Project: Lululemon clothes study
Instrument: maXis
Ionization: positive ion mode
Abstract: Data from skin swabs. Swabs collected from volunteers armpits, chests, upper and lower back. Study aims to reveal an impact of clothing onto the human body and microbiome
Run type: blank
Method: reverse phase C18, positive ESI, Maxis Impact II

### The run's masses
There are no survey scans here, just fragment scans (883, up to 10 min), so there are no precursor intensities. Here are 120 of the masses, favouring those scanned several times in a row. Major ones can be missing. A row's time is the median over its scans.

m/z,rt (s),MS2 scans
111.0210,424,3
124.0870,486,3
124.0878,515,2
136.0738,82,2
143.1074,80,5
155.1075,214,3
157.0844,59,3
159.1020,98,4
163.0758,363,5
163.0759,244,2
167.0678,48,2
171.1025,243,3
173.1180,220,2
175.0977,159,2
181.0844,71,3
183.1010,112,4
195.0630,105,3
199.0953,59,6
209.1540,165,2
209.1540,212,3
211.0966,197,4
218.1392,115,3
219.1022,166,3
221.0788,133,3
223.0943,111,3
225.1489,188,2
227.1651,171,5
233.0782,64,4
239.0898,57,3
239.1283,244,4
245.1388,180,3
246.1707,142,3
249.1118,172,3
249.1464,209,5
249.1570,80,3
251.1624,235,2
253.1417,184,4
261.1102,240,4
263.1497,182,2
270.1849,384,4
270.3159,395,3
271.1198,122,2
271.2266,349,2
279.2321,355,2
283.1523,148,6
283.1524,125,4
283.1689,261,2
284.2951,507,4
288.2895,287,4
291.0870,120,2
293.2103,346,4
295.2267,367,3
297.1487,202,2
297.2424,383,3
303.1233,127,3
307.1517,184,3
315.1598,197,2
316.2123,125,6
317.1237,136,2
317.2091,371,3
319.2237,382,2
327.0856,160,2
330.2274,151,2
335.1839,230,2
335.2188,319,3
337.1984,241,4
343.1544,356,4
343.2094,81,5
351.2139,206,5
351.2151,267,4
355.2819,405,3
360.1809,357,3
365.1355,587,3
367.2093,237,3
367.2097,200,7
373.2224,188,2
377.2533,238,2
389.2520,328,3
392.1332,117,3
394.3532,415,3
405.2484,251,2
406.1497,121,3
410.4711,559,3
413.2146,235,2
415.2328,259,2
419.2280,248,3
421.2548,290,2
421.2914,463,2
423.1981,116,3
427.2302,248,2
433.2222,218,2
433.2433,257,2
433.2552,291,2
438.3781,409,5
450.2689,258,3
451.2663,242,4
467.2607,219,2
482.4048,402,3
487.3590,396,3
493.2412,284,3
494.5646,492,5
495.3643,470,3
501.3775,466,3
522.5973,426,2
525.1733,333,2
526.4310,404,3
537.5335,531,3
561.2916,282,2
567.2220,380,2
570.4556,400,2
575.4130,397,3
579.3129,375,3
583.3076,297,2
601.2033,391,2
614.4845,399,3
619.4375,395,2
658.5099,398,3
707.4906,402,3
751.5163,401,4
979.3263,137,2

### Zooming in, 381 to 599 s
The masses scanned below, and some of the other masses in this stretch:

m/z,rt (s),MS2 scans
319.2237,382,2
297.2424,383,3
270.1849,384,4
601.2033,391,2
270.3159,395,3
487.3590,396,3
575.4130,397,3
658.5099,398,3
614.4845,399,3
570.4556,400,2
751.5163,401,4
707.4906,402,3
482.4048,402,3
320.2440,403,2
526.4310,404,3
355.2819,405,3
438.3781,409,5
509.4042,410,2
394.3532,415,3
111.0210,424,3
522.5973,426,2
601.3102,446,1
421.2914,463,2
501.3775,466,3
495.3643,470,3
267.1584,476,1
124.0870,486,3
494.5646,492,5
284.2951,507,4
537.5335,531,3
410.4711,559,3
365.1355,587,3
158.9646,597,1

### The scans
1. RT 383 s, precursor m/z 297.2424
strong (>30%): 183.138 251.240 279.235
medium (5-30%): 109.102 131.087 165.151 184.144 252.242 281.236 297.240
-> Ion formula probably C18H33O3+.
Fragment ions:
m/z 109.102 C8H13+ (loss of C10H20O3)
m/z 131.087 C10H11+
m/z 183.138 C11H19O2+ (loss of C7H14O)
m/z 251.240 C17H31O+ (loss of CH2O2)
m/z 279.235 C18H31O2+ (loss of H2O)
m/z 297.240 precursor

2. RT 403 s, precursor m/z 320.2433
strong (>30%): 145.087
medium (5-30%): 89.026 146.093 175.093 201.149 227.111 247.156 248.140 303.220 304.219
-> C16H34NO5+; most likely C16H30O5 as [M+NH4]+. No structure assigned.
Fragment ions:
m/z 145.087 C7H13O3+ (loss of C9H21NO2)
m/z 201.149 C11H21O3+ (loss of C5H13NO2)
m/z 247.156 C12H23O5+ (loss of C4H11N)
m/z 303.220 C16H31O5+ (loss of NH3)

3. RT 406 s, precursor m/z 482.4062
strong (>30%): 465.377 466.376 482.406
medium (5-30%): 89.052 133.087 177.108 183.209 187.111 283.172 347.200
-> Ion formula C25H56NO7+; adduct and structure open. A better scan would help confirm this.
Fragment ions:
m/z 183.209 C13H27+
m/z 187.111 C13H15O+
m/z 283.172 C12H27O7+ (loss of C13H29N)
m/z 465.377 C25H53O7+ (loss of NH3)
m/z 466.376 C24H52NO7+ (loss of CH4)
m/z 482.406 precursor

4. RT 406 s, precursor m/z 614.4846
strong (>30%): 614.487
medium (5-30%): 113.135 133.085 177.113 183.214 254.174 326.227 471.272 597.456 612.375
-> Ion formula probably C31H68NO10+. A better scan would help confirm this.

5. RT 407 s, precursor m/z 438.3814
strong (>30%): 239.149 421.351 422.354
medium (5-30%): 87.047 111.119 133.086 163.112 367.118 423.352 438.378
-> Ion formula C23H52NO6+; adduct and structure open. A better scan would help confirm this.

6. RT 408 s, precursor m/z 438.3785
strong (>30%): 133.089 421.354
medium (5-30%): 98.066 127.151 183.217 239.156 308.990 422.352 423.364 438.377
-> Ion formula probably C23H52NO6+. Another ion of the same compound would help confirm this.
Fragment ions:
m/z 421.354 C23H49O6+ (loss of NH3)
m/z 422.352 C22H48NO6+ (loss of CH4)
m/z 438.377 precursor

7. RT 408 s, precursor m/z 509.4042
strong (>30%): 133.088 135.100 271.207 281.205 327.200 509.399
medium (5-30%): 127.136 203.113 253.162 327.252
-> Ion formula probably C27H57O8+. A better scan would help confirm this. Some main peaks are unassigned, so the spectrum may be mixed.

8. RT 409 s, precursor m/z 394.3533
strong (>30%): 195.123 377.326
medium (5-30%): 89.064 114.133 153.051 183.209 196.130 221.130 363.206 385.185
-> C21H48NO5+; most likely C21H44O5 as [M+NH4]+. No structure assigned. A better scan would help confirm this.
Fragment ions:
m/z 183.209 C13H27+
m/z 195.123 C8H19O5+ (loss of C13H29N)
m/z 377.326 C21H45O5+ (loss of NH3)
Possible structures for C21H44O5 [M+NH4]+ (probability):
2-[2-[2-(2-tridecoxyethoxy)ethoxy]ethoxy]ethanol, CCCCCCCCCCCCCOCCOCCOCCOCCO 21%
2-[2-[2-[2-(11-methyldodecoxy)ethoxy]ethoxy]ethoxy]ethanol, CC(C)CCCCCCCCCCOCCOCCOCCOCCO 9%
CCCCCCCCCC(C)CCOCCOCCOCCOCCO (in silico) 3%
other 67%

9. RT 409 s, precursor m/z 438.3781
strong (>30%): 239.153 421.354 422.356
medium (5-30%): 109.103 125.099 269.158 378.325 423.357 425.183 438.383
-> Ion formula C23H52NO6+; adduct and structure open. A better scan would help confirm this. Some main peaks are unassigned, so the spectrum may be mixed.

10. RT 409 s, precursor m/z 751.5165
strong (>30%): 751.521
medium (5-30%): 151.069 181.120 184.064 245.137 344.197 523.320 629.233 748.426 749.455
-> Ion formula probably C37H76NaO13+. Another ion of the same compound would help confirm this.

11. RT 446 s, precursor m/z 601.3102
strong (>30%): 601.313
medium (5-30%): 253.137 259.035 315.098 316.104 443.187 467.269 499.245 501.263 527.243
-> Not annotated.

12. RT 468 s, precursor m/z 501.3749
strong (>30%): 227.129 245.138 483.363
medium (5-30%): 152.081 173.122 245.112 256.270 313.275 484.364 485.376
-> Ion formula C28H53O7+; adduct and structure open. Another ion of the same compound would help confirm this.
Fragment ions:
m/z 227.129 C12H19O4+
m/z 245.138 C12H21O5+
m/z 313.275 C19H37O3+ (loss of C9H16O4)
m/z 483.363 C28H51O6+ (loss of H2O)

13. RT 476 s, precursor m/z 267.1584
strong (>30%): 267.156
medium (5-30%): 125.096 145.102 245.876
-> Ion formula C15H23O4+; adduct and structure open.
Fragment ions:
m/z 125.096 C8H13O+ (loss of C7H10O3)
m/z 145.102 C11H13+ (loss of C4H10O4)
m/z 267.156 precursor

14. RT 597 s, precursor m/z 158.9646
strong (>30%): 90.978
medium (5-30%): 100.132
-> Reads as salt cluster ion. A better scan would help confirm this.

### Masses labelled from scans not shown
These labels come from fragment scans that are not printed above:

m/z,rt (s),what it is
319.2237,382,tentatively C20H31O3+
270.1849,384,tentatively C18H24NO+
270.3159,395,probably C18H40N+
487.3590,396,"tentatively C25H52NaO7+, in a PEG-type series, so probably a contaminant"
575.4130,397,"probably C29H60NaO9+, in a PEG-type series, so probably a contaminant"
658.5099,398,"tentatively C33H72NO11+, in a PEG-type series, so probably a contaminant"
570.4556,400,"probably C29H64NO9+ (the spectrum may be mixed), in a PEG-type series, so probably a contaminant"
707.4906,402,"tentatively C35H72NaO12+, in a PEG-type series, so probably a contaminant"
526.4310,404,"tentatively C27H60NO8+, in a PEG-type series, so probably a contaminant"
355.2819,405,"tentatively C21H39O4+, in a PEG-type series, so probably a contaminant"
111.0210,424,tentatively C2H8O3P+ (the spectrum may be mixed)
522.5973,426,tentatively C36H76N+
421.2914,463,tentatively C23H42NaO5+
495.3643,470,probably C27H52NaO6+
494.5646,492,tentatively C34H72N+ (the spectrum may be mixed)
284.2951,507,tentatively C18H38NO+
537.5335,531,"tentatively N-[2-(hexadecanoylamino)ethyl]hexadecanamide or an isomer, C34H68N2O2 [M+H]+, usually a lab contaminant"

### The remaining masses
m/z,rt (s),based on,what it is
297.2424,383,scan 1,tentatively C18H33O3+
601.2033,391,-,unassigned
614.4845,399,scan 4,"tentatively C31H68NO10+, in a PEG-type series, so probably a contaminant"
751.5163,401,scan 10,"tentatively C37H76NaO13+, in a PEG-type series, so probably a contaminant"
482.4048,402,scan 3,"probably C25H56NO7+, in a PEG-type series, so probably a contaminant"
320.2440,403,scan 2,probably C16H30O5 [M+NH4]+
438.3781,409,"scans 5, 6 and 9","probably C23H52NO6+, in a PEG-type series, so probably a contaminant"
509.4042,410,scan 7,tentatively C27H57O8+ (the spectrum may be mixed)
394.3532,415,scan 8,"probably C21H44O5 [M+NH4]+, in a PEG-type series, so probably a contaminant"
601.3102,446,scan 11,unassigned
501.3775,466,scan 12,probably C28H53O7+
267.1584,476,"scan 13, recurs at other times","C15H23O4+ (perhaps background, or a peak's tail)"
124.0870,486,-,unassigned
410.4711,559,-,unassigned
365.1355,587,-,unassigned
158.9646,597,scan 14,probably a salt cluster ion